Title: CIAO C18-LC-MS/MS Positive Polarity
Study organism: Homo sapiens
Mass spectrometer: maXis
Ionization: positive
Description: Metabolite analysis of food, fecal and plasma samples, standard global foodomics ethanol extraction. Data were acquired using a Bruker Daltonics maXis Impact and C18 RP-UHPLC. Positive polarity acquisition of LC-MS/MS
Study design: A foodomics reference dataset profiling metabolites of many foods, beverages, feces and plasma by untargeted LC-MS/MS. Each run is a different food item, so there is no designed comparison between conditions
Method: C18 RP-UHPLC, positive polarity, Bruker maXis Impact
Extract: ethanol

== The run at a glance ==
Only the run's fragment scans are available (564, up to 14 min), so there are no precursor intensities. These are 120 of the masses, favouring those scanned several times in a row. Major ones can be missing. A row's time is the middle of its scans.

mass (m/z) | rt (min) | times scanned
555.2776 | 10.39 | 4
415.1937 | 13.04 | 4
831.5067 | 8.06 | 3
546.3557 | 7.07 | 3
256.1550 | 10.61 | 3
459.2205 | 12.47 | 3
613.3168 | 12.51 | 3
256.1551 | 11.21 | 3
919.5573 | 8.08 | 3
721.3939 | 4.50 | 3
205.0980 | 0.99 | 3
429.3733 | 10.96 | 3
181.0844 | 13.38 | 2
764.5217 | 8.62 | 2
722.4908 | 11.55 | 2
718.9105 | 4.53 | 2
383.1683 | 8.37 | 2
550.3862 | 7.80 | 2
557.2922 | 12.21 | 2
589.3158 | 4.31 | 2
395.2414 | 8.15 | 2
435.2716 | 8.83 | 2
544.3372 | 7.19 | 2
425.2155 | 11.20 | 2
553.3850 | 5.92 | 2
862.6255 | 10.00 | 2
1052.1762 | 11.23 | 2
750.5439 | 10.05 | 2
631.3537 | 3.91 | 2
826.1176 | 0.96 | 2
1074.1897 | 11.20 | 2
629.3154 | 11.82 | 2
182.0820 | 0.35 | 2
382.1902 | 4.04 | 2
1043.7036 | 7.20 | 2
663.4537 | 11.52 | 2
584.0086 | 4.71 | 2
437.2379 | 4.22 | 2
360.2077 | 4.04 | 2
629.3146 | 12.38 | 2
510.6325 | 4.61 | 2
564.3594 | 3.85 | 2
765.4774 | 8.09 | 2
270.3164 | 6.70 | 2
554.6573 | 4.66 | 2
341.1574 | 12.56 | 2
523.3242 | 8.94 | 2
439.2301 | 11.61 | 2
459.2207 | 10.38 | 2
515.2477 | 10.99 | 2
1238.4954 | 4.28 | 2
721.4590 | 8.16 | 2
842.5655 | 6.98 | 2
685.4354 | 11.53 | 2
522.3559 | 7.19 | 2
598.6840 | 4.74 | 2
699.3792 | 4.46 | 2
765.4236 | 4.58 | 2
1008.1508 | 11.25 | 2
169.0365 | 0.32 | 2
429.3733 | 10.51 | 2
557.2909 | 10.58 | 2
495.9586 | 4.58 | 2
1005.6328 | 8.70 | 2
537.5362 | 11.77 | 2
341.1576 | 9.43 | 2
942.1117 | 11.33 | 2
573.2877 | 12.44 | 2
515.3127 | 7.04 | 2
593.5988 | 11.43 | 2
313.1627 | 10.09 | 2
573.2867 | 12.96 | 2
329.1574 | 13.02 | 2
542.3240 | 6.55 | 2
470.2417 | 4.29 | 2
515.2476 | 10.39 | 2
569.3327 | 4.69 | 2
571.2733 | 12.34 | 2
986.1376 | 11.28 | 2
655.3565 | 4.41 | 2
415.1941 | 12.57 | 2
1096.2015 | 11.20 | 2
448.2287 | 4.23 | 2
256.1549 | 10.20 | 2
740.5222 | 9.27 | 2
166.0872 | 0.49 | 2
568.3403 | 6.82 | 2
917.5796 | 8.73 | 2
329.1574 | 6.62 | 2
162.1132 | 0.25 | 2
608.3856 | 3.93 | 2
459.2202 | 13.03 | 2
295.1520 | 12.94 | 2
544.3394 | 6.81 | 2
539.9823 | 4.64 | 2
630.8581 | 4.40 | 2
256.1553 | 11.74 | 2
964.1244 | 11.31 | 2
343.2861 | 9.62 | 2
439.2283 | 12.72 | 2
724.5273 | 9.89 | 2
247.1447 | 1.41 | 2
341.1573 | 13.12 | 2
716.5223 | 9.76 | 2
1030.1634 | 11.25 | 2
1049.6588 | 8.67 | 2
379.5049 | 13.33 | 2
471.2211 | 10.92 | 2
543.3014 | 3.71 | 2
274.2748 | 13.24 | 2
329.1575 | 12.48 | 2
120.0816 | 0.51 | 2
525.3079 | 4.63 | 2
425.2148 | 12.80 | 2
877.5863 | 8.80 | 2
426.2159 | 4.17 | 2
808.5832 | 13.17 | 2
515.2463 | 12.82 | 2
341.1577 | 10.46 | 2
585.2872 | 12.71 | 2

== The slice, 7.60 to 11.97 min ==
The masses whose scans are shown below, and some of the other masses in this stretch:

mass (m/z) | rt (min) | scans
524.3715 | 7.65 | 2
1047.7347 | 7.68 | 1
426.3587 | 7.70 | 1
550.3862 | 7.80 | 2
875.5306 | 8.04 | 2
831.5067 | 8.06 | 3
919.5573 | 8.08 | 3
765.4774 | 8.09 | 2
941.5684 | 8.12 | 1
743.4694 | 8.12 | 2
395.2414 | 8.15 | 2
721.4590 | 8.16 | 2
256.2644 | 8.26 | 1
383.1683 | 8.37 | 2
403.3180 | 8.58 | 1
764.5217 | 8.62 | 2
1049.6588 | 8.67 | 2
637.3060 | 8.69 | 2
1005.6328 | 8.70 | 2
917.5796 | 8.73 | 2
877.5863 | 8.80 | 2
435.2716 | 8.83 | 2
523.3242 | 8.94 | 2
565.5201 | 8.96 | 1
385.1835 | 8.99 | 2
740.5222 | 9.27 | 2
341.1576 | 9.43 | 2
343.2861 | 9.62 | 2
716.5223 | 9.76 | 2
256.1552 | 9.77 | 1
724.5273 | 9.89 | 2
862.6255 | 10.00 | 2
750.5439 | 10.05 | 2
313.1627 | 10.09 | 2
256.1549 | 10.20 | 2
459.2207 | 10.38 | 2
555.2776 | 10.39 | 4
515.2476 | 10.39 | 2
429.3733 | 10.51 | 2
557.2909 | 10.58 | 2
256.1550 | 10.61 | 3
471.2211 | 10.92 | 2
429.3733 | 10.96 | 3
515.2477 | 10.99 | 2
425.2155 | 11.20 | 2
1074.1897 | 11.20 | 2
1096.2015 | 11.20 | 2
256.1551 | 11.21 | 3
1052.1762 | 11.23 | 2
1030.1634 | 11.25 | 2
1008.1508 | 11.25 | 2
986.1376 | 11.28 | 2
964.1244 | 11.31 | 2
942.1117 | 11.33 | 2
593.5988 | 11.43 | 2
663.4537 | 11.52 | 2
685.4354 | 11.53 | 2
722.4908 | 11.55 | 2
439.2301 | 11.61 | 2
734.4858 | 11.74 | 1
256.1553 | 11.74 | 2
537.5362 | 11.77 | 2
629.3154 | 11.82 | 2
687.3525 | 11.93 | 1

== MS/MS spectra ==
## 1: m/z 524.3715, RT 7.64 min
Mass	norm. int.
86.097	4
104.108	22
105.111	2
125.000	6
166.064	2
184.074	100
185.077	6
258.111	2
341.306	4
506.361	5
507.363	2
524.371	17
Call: Lipid: LPC 18:0 (C26H54NO7P, [M+H]+).
Fragment ions:
- m/z 524.371 precursor
- m/z 506.361 C26H53NO6P+
- m/z 184.074 C5H15NO4P+
- m/z 125.000 C2H6O4P+
- m/z 104.108 C5H14NO+
- m/z 86.097 C5H12N+

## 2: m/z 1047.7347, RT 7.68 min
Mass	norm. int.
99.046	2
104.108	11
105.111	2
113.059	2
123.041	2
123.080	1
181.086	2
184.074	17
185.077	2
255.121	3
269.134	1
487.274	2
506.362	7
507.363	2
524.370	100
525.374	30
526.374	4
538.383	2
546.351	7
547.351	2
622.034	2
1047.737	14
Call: Appears at about the same time as scan 1, and together they fit one molecule, C26H54NO7P, as [M+H]+ there and [2M+H]+ here. That would make the ion C52H109N2O14P2+.

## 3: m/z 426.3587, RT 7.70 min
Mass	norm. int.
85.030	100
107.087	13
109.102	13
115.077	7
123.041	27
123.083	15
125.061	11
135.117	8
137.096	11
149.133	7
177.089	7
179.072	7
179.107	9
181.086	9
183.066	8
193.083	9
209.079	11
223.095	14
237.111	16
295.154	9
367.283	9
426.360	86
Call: Best ion formula, uncertain: C25H48NO4+.

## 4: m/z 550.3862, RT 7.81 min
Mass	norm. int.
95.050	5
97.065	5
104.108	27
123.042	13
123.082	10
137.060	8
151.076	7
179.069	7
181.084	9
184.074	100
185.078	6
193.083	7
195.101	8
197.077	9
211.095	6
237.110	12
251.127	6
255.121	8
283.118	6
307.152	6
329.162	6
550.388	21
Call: Level 3: LPC 20:1 | C28H56NO7P | [M+H]+.
Fragment ions:
- m/z 550.388 precursor
- m/z 184.074 C5H15NO4P+
- m/z 151.076 C9H11O2+
- m/z 104.108 C5H14NO+
- m/z 97.065 C6H9O+
- m/z 95.050 C6H7O+

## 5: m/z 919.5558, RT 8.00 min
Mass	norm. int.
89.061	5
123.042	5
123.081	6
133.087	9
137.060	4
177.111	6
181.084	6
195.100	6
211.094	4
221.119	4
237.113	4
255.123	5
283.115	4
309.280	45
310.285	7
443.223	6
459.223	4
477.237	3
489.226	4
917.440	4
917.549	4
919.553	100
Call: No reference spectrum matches. No confident formula. Low-mass fragments fit 133.087 C6H13O3+, 89.061 C4H9O2+.

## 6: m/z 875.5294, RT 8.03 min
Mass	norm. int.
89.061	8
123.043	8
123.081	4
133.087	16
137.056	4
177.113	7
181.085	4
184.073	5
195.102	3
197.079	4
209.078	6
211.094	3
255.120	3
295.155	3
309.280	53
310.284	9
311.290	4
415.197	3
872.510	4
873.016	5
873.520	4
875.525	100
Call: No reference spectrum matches. No confident formula. Low-mass fragments fit 133.087 C6H13O3+, 89.061 C4H9O2+.

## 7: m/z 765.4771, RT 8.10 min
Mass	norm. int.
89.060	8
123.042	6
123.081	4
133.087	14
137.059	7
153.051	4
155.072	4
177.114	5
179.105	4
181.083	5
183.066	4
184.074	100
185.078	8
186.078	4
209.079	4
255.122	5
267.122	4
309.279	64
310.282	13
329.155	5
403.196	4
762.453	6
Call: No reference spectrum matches. No confident formula. Low-mass fragments fit 133.087 C6H13O3+, 89.060 C4H9O2+.

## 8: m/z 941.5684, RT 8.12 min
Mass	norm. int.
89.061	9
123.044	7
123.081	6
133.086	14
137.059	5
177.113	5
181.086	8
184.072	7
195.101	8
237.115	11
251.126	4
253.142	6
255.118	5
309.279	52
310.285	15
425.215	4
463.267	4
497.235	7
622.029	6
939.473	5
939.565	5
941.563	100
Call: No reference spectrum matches. No confident formula. Low-mass fragments fit 89.061 C4H9O2+.

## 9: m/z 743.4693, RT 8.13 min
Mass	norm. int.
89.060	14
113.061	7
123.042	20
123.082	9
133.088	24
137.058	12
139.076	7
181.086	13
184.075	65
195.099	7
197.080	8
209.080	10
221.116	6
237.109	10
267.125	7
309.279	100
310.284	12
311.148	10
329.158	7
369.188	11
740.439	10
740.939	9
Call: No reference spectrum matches. No confident formula. Low-mass fragments fit 133.088 C6H13O3+, 89.060 C4H9O2+.

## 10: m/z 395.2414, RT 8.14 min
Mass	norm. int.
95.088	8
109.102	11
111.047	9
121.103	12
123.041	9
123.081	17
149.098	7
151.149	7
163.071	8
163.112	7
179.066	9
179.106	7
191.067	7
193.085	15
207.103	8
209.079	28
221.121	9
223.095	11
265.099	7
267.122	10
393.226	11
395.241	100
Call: Best ion formula, uncertain: C20H36NaO6+. A better scan would help confirm this. (p = 0.71).
Fragment ions:
- m/z 395.241 precursor
- m/z 267.122 C12H20NaO5+
- m/z 223.095 C10H16NaO4+
- m/z 207.103 C12H15O3+
- m/z 193.085 C9H14NaO3+
- m/z 179.106 C9H16NaO2+
- m/z 163.112 C11H15O+
- m/z 151.149 C11H19+
- m/z 149.098 C10H13O+
- m/z 109.102 C8H13+

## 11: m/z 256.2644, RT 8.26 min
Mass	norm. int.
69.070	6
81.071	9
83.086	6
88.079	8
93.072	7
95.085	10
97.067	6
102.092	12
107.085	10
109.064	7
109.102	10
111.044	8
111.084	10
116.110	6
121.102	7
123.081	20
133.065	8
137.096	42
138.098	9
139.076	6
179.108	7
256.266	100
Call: Likely formula C16H33NO ([M+H]+, ion C16H34NO+).

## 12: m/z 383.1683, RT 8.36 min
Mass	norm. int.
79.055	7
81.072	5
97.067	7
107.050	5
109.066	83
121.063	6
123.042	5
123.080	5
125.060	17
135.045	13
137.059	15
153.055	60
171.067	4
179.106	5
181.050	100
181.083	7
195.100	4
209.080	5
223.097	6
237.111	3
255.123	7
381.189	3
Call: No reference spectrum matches. Formula candidates: C17H28NaO8+, score 0.19. Low-mass fragments fit 107.050 C7H7O+, 79.055 C6H7+.

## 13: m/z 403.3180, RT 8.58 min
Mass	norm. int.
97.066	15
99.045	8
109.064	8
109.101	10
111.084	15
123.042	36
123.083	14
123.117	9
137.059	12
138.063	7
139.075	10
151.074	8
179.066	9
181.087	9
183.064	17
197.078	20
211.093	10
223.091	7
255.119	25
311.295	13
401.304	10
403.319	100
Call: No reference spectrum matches. No confident formula. Low-mass fragments fit 109.101 C8H13+.

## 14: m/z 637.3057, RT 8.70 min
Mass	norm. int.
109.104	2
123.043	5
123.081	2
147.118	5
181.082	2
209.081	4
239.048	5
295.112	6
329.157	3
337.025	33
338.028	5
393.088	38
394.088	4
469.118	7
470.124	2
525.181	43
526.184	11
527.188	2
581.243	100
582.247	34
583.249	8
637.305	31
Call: Best ion formula, uncertain: C33H51O8P2+. (p = 0.58).
Chance of each structure for C33H50O8P2 [M+H]+:
- CC(C)(C)c1ccc(OP2(=O)OCC3(CO2)COP(=O)(Oc2ccc(C(C)(C)C)cc2C(C)(C)C)OC3)c(C(C)(C)C)c1, p=0.47
- something else, p=0.53
Fragment ions:
- m/z 637.305 precursor
- m/z 581.243 C29H43O8P2+
- m/z 525.181 C25H35O8P2+
- m/z 469.118 C21H27O8P2+
- m/z 393.088 C15H23O8P2+
- m/z 337.025 C11H15O8P2+
- m/z 239.048 C11H12O4P+
- m/z 147.118 C11H15+

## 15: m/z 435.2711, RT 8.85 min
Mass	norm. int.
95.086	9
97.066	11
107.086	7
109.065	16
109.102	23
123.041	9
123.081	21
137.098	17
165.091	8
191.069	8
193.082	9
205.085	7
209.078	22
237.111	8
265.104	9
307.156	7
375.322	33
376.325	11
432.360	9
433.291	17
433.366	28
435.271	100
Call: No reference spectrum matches. No confident formula. Low-mass fragments fit 137.098 C9H13O+, 109.102 C8H13+, 107.086 C8H11+, 97.066 C6H9O+, 95.086 C7H11+.

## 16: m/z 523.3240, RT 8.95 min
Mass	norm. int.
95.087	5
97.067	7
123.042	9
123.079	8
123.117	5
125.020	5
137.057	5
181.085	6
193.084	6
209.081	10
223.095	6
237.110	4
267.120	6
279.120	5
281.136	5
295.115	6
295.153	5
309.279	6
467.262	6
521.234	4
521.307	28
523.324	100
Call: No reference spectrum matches. No confident formula. Losses from the precursor: C4H8 to 467.262. Low-mass fragments fit 123.117 C9H15+, 95.087 C7H11+.

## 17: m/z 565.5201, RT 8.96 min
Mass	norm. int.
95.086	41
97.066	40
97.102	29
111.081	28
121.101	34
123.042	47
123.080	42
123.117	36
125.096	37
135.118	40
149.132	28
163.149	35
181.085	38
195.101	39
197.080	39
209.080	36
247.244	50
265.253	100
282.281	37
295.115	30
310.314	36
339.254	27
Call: Best ion formula, uncertain: C36H69O4+.

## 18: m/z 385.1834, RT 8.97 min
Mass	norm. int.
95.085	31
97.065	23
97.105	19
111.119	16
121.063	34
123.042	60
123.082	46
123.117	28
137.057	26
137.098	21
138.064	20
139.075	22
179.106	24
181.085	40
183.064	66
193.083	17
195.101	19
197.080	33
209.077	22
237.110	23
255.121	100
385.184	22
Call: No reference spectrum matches. No confident formula.

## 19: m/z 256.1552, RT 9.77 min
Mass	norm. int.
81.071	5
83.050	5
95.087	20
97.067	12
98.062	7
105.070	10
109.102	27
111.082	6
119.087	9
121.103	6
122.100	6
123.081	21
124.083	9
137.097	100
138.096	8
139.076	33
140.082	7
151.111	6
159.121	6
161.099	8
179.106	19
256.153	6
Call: Ion formula C13H22NO4+; adduct and structure open. (p = 0.97).
Fragment ions:
- m/z 256.153 precursor
- m/z 139.076 C8H11O2+
- m/z 137.097 C9H13O+
- m/z 121.103 C9H13+
- m/z 119.087 C9H11+
- m/z 111.082 C7H11O+
- m/z 109.102 C8H13+
- m/z 105.070 C8H9+
- m/z 95.087 C7H11+
- m/z 83.050 C5H7O+
- m/z 81.071 C6H9+

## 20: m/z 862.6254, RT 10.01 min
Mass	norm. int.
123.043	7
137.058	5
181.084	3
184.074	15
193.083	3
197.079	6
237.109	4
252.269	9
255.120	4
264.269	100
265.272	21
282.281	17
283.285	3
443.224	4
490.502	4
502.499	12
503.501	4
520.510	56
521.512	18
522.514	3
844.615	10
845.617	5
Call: Tentative: Hex2Cer 18:1;O2/16:0 (C46H87NO13, [M+H]+). Double-bond positions are not determined.
Fragment ions:
- m/z 844.615 C46H86NO12+
- m/z 520.510 C34H66NO2+
- m/z 502.499 C34H64NO+
- m/z 490.502 C33H64NO+
- m/z 282.281 C18H36NO+
- m/z 264.269 C18H34N+
- m/z 252.269 C17H34N+

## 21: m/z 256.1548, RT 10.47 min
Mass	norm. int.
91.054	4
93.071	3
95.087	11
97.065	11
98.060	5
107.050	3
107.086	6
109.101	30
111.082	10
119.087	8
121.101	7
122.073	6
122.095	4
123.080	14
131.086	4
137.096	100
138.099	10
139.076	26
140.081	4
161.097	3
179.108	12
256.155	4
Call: Ion formula C13H22NO4+; adduct and structure open. (p = 0.97).
Fragment ions:
- m/z 256.155 precursor
- m/z 179.108 C11H15O2+
- m/z 139.076 C8H11O2+
- m/z 137.096 C9H13O+
- m/z 131.086 C10H11+
- m/z 121.101 C9H13+
- m/z 119.087 C9H11+
- m/z 111.082 C7H11O+
- m/z 109.101 C8H13+
- m/z 107.086 C8H11+
- m/z 98.060 C5H8NO+
- m/z 97.065 C6H9O+
- m/z 95.087 C7H11+
- m/z 91.054 C7H7+

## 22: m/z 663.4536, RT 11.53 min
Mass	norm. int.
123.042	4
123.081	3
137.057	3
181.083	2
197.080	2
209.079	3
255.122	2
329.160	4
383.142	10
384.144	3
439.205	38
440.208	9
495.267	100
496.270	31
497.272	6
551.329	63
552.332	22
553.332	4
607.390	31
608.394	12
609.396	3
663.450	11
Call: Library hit: Tris(2,4-di-tert-butylphenyl)phosphate; C42H63O4P; [M+H]+; CC(C)(C)c1ccc(OP(=O)(Oc2ccc(C(C)(C)C)cc2C(C)(C)C)Oc2ccc(C(C)(C)C)cc2C(C)(C)C)c(C(C)(C)C)c1.
Fragment ions:
- m/z 663.450 precursor
- m/z 551.329 C34H48O4P+
- m/z 495.267 C30H40O4P+
- m/z 439.205 C26H32O4P+
- m/z 383.142 C22H24O4P+

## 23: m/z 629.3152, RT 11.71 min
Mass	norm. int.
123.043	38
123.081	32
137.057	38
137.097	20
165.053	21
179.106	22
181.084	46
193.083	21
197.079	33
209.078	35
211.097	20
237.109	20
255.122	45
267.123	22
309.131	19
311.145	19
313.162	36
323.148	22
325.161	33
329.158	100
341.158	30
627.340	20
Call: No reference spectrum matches. No confident formula.

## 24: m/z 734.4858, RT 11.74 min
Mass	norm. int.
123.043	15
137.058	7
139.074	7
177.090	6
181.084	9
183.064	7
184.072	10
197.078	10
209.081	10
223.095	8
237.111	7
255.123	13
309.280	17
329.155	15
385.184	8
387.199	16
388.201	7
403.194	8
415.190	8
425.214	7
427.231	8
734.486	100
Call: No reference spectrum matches. No confident formula.

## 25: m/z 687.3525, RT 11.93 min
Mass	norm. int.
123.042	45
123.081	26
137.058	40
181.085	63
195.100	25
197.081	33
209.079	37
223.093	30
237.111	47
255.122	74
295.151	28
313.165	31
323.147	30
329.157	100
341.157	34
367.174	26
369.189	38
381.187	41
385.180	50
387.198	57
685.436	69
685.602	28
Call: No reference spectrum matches. No confident formula.

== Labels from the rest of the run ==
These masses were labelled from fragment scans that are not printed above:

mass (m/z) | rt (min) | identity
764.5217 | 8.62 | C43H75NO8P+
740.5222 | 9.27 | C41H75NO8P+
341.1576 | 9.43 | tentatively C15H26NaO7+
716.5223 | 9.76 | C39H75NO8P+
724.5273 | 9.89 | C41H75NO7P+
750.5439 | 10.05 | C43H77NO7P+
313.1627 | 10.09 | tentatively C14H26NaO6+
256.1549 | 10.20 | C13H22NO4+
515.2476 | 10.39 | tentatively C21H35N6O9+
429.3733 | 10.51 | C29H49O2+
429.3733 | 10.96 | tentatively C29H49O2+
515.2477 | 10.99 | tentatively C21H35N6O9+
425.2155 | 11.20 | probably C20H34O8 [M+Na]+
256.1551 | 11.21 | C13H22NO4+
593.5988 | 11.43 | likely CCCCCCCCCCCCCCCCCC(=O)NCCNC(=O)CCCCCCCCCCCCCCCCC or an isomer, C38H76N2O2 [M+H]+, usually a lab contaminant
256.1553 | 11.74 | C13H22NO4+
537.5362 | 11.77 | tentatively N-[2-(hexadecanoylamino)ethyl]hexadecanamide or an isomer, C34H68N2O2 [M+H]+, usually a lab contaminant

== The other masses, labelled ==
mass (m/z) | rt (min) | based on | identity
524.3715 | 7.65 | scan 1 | LPC 18:0, C26H54NO7P [M+H]+
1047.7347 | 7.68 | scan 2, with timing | probably [2M+H]+ of the molecule that gives 524.3715 (LPC 18:0)
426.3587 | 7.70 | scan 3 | tentatively C25H48NO4+
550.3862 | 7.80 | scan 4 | LPC 20:1, C28H56NO7P [M+H]+
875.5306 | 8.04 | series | likely a PEG-type polymer or detergent, one of a series with steps of C2H4O
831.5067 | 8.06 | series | likely a PEG-type polymer or detergent, one of a series with steps of C2H4O
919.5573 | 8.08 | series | likely a PEG-type polymer or detergent, one of a series with steps of C2H4O
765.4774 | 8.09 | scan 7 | unassigned
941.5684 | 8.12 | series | likely a PEG-type polymer or detergent, one of a series with steps of C2H4O
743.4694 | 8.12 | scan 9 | unassigned
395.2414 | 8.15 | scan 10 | tentatively C20H36NaO6+
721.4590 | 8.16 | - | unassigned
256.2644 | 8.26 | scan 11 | probably C16H33NO [M+H]+
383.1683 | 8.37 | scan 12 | unassigned
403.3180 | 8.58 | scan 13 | unassigned
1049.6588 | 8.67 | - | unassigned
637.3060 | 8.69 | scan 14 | tentatively C33H51O8P2+
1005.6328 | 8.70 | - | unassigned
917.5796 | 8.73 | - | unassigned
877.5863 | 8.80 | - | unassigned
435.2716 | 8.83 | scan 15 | unassigned
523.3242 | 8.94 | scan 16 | unassigned
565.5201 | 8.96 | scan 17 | tentatively C36H69O4+
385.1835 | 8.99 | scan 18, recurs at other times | unassigned (perhaps background, or a peak's tail)
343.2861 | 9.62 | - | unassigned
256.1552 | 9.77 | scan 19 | C13H22NO4+
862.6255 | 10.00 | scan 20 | tentatively Hex2Cer 18:1;O2/16:0 or an isomer, C46H87NO13 [M+H]+
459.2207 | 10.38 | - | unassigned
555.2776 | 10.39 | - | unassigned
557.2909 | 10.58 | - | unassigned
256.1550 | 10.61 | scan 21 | C13H22NO4+
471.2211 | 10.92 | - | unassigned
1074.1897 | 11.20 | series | likely a PEG-type polymer or detergent, one of a series with steps of C2H4O
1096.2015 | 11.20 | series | likely a PEG-type polymer or detergent, one of a series with steps of C2H4O
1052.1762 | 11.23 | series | likely a PEG-type polymer or detergent, one of a series with steps of C2H4O
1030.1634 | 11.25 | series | likely a PEG-type polymer or detergent, one of a series with steps of C2H4O
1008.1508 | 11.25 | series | likely a PEG-type polymer or detergent, one of a series with steps of C2H4O
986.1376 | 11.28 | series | likely a PEG-type polymer or detergent, one of a series with steps of C2H4O
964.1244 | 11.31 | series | likely a PEG-type polymer or detergent, one of a series with steps of C2H4O
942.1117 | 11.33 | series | likely a PEG-type polymer or detergent, one of a series with steps of C2H4O
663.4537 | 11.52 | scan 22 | putatively Tris(2,4-di-tert-butylphenyl)phosphate, C42H63O4P [M+H]+, usually a lab contaminant
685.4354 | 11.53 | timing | probably [M+Na]+ of the molecule that gives 663.4537 (putatively Tris(2,4-di-tert-butylphenyl)phosphate), usually a lab contaminant
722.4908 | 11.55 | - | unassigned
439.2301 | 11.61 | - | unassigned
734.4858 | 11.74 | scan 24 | unassigned
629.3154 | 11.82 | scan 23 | unassigned
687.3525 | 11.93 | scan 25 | unassigned

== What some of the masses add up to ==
- At 7.65 min, 2 masses probably come from one molecule, LPC 18:0 (C26H54NO7P): 524.3715 [M+H]+ and 1047.7347 [2M+H]+.
- At 11.52 min, 2 masses probably come from one molecule, putatively Tris(2,4-di-tert-butylphenyl)phosphate (C42H63O4P), usually a lab contaminant: 663.4537 [M+H]+ and 685.4354 [M+Na]+.